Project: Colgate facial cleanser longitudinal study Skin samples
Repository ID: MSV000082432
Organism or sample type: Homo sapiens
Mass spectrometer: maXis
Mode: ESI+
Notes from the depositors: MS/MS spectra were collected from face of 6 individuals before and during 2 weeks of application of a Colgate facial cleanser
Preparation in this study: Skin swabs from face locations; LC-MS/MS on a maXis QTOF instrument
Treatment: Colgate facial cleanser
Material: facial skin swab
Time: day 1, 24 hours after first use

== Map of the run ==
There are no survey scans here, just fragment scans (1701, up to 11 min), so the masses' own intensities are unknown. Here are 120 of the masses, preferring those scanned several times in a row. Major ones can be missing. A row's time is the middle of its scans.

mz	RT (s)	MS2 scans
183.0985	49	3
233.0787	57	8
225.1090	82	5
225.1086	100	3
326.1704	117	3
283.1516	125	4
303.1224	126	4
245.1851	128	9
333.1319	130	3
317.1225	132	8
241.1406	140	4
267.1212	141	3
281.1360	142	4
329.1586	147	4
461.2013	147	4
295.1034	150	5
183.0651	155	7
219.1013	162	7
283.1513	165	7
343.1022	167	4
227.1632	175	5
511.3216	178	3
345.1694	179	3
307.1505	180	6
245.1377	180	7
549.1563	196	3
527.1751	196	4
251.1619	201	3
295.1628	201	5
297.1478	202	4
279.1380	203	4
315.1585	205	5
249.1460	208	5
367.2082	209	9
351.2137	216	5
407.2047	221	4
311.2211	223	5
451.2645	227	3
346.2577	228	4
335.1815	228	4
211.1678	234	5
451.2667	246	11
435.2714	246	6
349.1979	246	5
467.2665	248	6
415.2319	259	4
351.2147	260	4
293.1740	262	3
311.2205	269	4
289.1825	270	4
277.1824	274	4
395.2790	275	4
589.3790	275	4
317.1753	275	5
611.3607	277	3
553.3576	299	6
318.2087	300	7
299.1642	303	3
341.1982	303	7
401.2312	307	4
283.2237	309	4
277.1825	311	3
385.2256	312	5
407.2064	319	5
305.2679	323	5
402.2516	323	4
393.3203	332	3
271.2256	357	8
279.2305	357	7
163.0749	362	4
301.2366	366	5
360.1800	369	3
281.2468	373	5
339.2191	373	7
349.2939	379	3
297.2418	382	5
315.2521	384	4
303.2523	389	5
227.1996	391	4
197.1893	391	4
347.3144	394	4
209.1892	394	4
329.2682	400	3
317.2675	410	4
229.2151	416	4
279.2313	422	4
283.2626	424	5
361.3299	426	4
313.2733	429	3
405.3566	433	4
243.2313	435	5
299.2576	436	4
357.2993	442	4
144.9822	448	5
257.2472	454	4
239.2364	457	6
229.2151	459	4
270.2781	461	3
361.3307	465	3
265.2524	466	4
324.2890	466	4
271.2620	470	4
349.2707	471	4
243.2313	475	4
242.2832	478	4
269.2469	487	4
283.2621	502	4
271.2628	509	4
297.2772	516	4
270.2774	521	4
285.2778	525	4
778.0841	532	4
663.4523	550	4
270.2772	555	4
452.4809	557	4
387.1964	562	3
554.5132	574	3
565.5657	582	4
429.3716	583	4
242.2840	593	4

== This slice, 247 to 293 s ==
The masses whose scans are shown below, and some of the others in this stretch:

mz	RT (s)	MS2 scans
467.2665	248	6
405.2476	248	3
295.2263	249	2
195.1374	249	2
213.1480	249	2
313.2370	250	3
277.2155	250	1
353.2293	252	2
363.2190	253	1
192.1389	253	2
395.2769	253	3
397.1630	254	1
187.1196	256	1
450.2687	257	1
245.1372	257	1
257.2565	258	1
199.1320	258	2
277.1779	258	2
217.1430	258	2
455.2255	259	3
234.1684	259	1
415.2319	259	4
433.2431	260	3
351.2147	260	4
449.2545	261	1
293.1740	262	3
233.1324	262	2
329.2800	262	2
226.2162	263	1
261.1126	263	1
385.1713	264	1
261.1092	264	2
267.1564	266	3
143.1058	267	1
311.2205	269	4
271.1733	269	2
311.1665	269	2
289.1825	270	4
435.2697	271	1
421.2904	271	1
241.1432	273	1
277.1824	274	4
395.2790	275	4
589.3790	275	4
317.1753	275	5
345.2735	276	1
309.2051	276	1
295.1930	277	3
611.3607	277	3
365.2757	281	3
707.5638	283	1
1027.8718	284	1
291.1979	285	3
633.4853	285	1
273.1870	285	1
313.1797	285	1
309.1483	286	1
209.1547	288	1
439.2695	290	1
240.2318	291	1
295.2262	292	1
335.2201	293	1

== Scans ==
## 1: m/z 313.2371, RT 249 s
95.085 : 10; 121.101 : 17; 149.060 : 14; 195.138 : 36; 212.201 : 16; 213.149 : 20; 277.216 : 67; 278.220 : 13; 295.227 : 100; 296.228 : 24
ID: The ion is C18H33O4+. Estimated probability 1.00.
Fragment ions: m/z 95.085 C7H11+; m/z 121.101 C9H13+ loss of C9H20O4; m/z 149.060 C9H9O2+; m/z 195.138 C12H19O2+ loss of C6H14O2; m/z 213.149 C12H21O3+ loss of C6H12O; m/z 277.216 C18H29O2+ loss of 2 H2O; m/z 295.227 C18H31O3+ loss of H2O

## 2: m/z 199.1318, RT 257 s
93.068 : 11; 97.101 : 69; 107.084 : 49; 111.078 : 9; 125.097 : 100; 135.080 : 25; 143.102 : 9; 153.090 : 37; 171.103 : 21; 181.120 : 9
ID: The ion is C11H19O3+. Estimated probability 1.00.
Fragment ions: m/z 97.101 C7H13+ loss of C4H6O3; m/z 107.084 C8H11+ loss of C3H8O3; m/z 125.097 C8H13O+ loss of C3H6O2; m/z 135.080 C9H11O+; m/z 153.090 C9H13O2+ loss of C2H6O; m/z 181.120 C11H17O2+ loss of H2O

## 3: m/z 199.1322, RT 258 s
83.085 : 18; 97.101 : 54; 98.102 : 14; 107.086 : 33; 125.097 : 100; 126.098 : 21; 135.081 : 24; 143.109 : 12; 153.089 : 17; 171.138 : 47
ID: The ion is C11H19O3+. Estimated probability 1.00.
Fragment ions: m/z 83.085 C6H11+ loss of C5H8O3; m/z 97.101 C7H13+ loss of C4H6O3; m/z 107.086 C8H11+ loss of C3H8O3; m/z 125.097 C8H13O+ loss of C3H6O2; m/z 135.081 C9H11O+; m/z 153.089 C9H13O2+ loss of C2H6O; m/z 171.138 C10H19O2+ loss of CO

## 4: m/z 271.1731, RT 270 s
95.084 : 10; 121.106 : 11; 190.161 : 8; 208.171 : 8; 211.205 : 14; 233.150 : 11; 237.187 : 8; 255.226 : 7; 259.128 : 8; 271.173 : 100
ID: Mass differences fit H2S to 237.187.

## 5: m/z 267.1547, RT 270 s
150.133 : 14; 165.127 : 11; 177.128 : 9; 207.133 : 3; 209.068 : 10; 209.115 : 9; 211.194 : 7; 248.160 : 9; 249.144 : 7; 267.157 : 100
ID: Ion formula probably C13H24NaO4+. A better scan would help confirm this.

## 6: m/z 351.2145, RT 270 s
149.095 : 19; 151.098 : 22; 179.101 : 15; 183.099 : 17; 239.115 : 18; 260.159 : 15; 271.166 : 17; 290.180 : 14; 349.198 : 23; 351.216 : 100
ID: Ion formula probably C20H31O5+. A better scan would help confirm this.

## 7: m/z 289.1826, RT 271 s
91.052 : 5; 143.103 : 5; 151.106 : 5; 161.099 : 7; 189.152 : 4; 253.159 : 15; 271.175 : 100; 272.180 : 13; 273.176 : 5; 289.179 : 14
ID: Ion formula probably C15H29O3S+. A better scan would help confirm this.

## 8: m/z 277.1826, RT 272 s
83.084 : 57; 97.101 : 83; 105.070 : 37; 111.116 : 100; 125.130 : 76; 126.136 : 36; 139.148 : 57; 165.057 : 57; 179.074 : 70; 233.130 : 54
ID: The ion is C14H29O3S+. Estimated probability 0.97.
Fragment ions: m/z 83.084 C6H11+ loss of C8H18O3S; m/z 97.101 C7H13+ loss of C7H16O3S; m/z 105.070 C8H9+; m/z 111.116 C8H15+ loss of C6H14O3S; m/z 139.148 C10H19+ loss of C4H10O3S; m/z 165.057 C6H13O3S+ loss of C8H16; m/z 179.074 C7H15O3S+ loss of C7H14

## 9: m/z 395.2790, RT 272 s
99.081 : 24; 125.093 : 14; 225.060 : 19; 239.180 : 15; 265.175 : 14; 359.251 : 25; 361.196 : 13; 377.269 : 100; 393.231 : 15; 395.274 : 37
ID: Ion formula probably C23H39O5+.

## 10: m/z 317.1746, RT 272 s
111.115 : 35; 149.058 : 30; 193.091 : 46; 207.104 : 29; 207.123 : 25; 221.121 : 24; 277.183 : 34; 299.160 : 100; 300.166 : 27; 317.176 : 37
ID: Ion formula probably C19H25O4+.

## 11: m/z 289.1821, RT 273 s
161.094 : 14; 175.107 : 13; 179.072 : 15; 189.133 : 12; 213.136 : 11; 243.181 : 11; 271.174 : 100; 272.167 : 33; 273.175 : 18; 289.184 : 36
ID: Ion formula probably C15H29O3S+. A better scan would help confirm this.

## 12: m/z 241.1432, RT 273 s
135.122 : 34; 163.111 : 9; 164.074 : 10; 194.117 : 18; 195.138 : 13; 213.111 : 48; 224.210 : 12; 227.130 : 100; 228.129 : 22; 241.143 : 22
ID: Ion formula probably C13H21O4+. A better scan would help confirm this.

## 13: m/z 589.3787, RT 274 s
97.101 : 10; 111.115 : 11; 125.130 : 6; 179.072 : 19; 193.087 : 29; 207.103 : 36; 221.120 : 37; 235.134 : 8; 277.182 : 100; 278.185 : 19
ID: The ion is C28H61O8S2+. Estimated probability 0.96.
Fragment ions: m/z 97.101 C7H13+; m/z 193.087 C8H17O3S+; m/z 207.103 C9H19O3S+; m/z 221.120 C10H21O3S+; m/z 235.134 C11H23O3S+; m/z 277.182 C14H29O3S+

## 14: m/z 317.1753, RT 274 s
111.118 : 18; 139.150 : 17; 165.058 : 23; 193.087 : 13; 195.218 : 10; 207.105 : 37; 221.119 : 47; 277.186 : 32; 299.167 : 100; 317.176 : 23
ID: Ion formula probably C19H25O4+. A better scan would help confirm this.

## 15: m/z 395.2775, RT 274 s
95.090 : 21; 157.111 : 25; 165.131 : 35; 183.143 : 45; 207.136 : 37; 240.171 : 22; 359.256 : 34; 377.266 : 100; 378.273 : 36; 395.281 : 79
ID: The ion is C23H39O5+. A better scan would help confirm this.

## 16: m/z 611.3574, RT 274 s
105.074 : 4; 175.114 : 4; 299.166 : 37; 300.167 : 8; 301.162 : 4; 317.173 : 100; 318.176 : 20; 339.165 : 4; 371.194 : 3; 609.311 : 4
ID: Ion formula probably C28H60NaO8S2+.

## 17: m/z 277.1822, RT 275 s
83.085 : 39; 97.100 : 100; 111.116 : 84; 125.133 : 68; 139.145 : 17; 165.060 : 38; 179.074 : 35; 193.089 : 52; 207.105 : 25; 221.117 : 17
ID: The ion is C14H29O3S+. Estimated probability 0.97.
Fragment ions: m/z 83.085 C6H11+ loss of C8H18O3S; m/z 97.100 C7H13+ loss of C7H16O3S; m/z 111.116 C8H15+ loss of C6H14O3S; m/z 125.133 C9H17+ loss of C5H12O3S; m/z 179.074 C7H15O3S+ loss of C7H14; m/z 193.089 C8H17O3S+ loss of C6H12; m/z 207.105 C9H19O3S+ loss of C5H10

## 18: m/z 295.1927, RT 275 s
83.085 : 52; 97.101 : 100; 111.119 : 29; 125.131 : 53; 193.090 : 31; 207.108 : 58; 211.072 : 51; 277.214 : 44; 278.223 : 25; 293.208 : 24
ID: Ion formula probably C14H31O4S+. Some main peaks are unassigned, so the spectrum may be mixed.

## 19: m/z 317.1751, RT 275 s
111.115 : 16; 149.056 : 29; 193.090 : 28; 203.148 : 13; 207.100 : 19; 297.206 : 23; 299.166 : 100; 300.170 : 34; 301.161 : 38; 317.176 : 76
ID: Ion formula probably C14H30NaO4S+. This ion alone may not settle the call. Estimated probability 0.85.
Fragment ions: m/z 193.090 C8H17O3S+ loss of C6H13NaO; m/z 299.166 C14H28NaO3S+ loss of H2O; m/z 317.176 precursor

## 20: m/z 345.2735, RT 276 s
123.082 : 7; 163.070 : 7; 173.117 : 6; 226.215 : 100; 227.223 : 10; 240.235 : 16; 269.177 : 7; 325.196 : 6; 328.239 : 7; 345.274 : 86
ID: Ion C18H37N2O4+, likely [M+H]+ of C18H36N2O4; structure open. Estimated probability 0.75. Class: Carboxylic acids and derivatives.
Fragment ions: m/z 163.070 C5H11N2O4+ loss of C13H26; m/z 173.117 C9H17O3+ loss of C9H20N2O; m/z 226.215 C14H28NO+ loss of C4H9NO3; m/z 345.274 precursor
Candidates for C18H36N2O4 [M+H]+, with the chance of each: CCCCCCCCCCCC(=O)NCCN(CCO)CC(=O)O: 0.48; N-[2-[2-(2-amino-2-oxoethoxy)ethoxy]ethyl]dodecanamide, CCCCCCCCCCCC(=O)NCCOCCOCC(N)=O: 0.08; something else: 0.44

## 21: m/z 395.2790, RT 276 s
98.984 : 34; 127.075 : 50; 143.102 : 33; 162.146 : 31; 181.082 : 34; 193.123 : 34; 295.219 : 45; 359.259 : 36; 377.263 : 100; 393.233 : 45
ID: Ion formula probably C23H39O5+. Some main peaks are unassigned, so the spectrum may be mixed.

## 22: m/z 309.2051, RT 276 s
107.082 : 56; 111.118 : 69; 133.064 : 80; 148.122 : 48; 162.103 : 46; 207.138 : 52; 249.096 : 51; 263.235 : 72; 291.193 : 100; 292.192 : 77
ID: Ion formula probably C18H29O4+.

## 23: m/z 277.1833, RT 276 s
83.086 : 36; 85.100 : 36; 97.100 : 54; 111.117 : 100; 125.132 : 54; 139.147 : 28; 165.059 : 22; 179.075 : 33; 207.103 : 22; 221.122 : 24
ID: The ion is C14H29O3S+. Estimated probability 0.97.
Fragment ions: m/z 83.086 C6H11+ loss of C8H18O3S; m/z 85.100 C6H13+ loss of C8H16O3S; m/z 97.100 C7H13+ loss of C7H16O3S; m/z 111.117 C8H15+ loss of C6H14O3S; m/z 125.132 C9H17+ loss of C5H12O3S; m/z 139.147 C10H19+ loss of C4H10O3S; m/z 165.059 C6H13O3S+ loss of C8H16; m/z 207.103 C9H19O3S+ loss of C5H10

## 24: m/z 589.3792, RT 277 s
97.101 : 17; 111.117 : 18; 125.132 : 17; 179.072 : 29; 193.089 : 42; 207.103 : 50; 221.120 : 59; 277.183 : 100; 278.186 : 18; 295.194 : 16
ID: The ion is C28H61O8S2+. Estimated probability 0.96.
Fragment ions: m/z 97.101 C7H13+; m/z 111.117 C8H15+; m/z 125.132 C9H17+; m/z 179.072 C7H15O3S+; m/z 193.089 C8H17O3S+; m/z 207.103 C9H19O3S+; m/z 221.120 C10H21O3S+; m/z 277.183 C14H29O3S+; m/z 295.194 C14H31O4S+

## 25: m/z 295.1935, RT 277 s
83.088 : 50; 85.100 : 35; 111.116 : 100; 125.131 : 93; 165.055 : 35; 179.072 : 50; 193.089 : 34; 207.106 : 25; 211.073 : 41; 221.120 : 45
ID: Ion formula probably C14H31O4S+.

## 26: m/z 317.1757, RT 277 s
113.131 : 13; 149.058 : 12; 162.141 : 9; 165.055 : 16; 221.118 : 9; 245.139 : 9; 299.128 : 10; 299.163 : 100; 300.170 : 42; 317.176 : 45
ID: The ion is C19H25O4+. A better scan would help confirm this. Estimated probability 0.91.
Fragment ions: m/z 113.131 C8H17+; m/z 165.055 C9H9O3+ loss of C10H16O; m/z 221.118 C13H17O3+ loss of C6H8O; m/z 299.163 C19H23O3+ loss of H2O; m/z 317.176 precursor

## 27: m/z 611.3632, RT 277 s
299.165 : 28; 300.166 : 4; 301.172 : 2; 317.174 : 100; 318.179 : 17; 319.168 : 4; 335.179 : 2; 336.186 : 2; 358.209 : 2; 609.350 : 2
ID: Ion formula probably C28H60NaO8S2+. Estimated probability 0.67.

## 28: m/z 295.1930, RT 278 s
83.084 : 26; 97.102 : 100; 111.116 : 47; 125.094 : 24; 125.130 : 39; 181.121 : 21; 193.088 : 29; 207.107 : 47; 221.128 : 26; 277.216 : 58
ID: Ion formula probably C14H31O4S+.

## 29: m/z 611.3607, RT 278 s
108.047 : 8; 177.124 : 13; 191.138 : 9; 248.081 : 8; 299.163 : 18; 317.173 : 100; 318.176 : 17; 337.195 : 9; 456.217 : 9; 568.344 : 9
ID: The ion is C29H55O13+. A better scan would help confirm this. Estimated probability 0.94.
Fragment ions: m/z 299.163 C19H23O3+; m/z 317.173 C19H25O4+

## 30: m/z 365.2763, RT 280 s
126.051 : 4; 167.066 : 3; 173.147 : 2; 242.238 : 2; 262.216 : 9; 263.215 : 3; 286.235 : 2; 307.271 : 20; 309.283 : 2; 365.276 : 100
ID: [M+Na]+ of C19H38N2O3; probably Lauramidopropyl betaine, CCCCCCCCCCCC(=O)NCCC[N+](C)(C)CC(=O)[O-] or a near isomer. Estimated probability 0.86.
Fragment ions: m/z 126.051 C4H9NNaO2+; m/z 262.216 C17H28NO+; m/z 286.235 C16H32NO3+ loss of C3H6NNa; m/z 365.276 precursor

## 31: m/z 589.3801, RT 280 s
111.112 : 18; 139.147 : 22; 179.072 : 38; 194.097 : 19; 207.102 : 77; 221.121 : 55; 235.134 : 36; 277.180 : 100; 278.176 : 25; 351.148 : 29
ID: Ion formula probably C28H61O8S2+. This ion alone may not settle the call. Estimated probability 0.62.
Fragment ions: m/z 139.147 C10H19+; m/z 179.072 C7H15O3S+; m/z 207.102 C12H15O3+; m/z 221.121 C10H21O3S+; m/z 235.134 C11H23O3S+

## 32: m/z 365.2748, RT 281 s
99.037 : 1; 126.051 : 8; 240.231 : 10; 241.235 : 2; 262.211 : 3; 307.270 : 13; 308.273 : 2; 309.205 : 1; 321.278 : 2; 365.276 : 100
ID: Tentatively Lauramidopropyl betaine, CCCCCCCCCCCC(=O)NCCC[N+](C)(C)CC(=O)[O-] or a related isomer (C19H38N2O3, [M+Na]+). A better scan would help confirm this. Estimated probability 0.56.
Fragment ions: m/z 240.231 C15H30NO+ loss of C4H8NNaO2; m/z 307.270 C17H36N2NaO+ loss of C2H2O2; m/z 365.276 precursor

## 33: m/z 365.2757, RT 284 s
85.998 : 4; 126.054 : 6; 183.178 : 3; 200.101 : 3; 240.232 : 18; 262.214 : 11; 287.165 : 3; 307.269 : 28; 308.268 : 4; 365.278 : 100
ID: [M+Na]+ of C19H38N2O3; probably Lauramidopropyl betaine, CCCCCCCCCCCC(=O)NCCC[N+](C)(C)CC(=O)[O-] or a near isomer. Estimated probability 0.90. Class: Carboxylic acids and derivatives.
Fragment ions: m/z 126.054 C6H8NO2+; m/z 240.232 C15H30NO+ loss of C4H8NNaO2; m/z 307.269 C17H36N2NaO+ loss of C2H2O2; m/z 365.278 precursor

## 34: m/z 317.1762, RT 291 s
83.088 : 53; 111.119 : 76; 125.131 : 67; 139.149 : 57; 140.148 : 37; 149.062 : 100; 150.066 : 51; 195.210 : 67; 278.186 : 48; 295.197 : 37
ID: Ion formula probably C19H25O4+. A better scan would help confirm this. Some main peaks are unassigned, so the spectrum may be mixed.

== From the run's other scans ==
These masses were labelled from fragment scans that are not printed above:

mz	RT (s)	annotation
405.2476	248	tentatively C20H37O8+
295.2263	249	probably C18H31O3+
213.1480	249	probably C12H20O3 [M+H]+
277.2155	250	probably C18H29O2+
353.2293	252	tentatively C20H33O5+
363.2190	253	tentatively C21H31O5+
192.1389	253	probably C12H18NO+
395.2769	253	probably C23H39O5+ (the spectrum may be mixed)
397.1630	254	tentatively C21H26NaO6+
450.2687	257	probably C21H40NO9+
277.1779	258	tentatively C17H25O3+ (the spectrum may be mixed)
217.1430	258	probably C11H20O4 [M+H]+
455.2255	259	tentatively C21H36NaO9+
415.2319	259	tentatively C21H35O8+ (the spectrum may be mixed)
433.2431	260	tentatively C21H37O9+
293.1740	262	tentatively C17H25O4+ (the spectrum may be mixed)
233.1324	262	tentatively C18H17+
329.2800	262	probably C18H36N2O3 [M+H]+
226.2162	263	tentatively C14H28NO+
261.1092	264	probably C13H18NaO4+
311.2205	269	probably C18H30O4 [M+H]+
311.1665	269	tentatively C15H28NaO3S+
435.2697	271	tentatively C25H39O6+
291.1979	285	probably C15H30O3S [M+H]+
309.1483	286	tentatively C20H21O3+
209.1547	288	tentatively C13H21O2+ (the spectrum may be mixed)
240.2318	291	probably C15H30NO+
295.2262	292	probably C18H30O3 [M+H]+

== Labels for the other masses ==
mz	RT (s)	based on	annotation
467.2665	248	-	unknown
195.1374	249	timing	probably [M+H-H2O]+ of the molecule that gives 213.1480 (C12H20O3)
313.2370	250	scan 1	C18H33O4+
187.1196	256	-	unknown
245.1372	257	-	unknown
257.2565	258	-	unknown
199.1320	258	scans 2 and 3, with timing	probably [M+H-H2O]+ of the molecule that gives 217.1430 (C11H20O4)
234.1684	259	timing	probably [M+NH4]+ of the molecule that gives 217.1430 (C11H20O4)
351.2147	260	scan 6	tentatively C20H31O5+
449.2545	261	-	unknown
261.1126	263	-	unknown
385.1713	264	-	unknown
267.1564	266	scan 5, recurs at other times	tentatively C13H24NaO4+ (perhaps background, or a peak's tail)
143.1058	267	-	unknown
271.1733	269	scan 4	unknown
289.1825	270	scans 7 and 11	tentatively C15H29O3S+
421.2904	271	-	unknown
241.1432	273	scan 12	tentatively C13H21O4+
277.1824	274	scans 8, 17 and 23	C14H29O3S+
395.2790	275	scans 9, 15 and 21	tentatively C23H39O5+
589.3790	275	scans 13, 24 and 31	C28H61O8S2+
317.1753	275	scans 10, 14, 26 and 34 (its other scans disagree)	tentatively C19H25O4+
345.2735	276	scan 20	probably C18H36N2O4 [M+H]+
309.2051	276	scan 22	tentatively C18H29O4+
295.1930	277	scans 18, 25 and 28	tentatively C14H31O4S+ (the spectrum may be mixed)
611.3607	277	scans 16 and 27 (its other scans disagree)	tentatively C28H60NaO8S2+
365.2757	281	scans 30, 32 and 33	likely Lauramidopropyl betaine or an isomer, C19H38N2O3 [M+Na]+, usually a lab contaminant
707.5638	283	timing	probably [2M+Na]+ of the molecule that gives 365.2757 (likely Lauramidopropyl betaine or an isomer), usually a lab contaminant
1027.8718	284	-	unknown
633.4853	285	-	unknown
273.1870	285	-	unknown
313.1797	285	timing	probably [M+Na]+ of the molecule that gives 291.1979 (C15H30O3S)
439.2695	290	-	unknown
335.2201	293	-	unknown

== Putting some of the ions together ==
- At 249 s, 2 masses probably come from one molecule, C12H20O3: 213.1480 [M+H]+ and 195.1374 [M+H-H2O]+.
- At 258 s, 3 masses probably come from one molecule, C11H20O4: 217.1430 [M+H]+, 234.1684 [M+NH4]+ and 199.1320 [M+H-H2O]+.
- At 281 s, 2 masses probably come from one molecule, likely Lauramidopropyl betaine or an isomer (C19H38N2O3), usually a lab contaminant: 365.2757 [M+Na]+ and 707.5638 [2M+Na]+.
- At 285 s, 2 masses probably come from one molecule, C15H30O3S: 291.1979 [M+H]+ and 313.1797 [M+Na]+.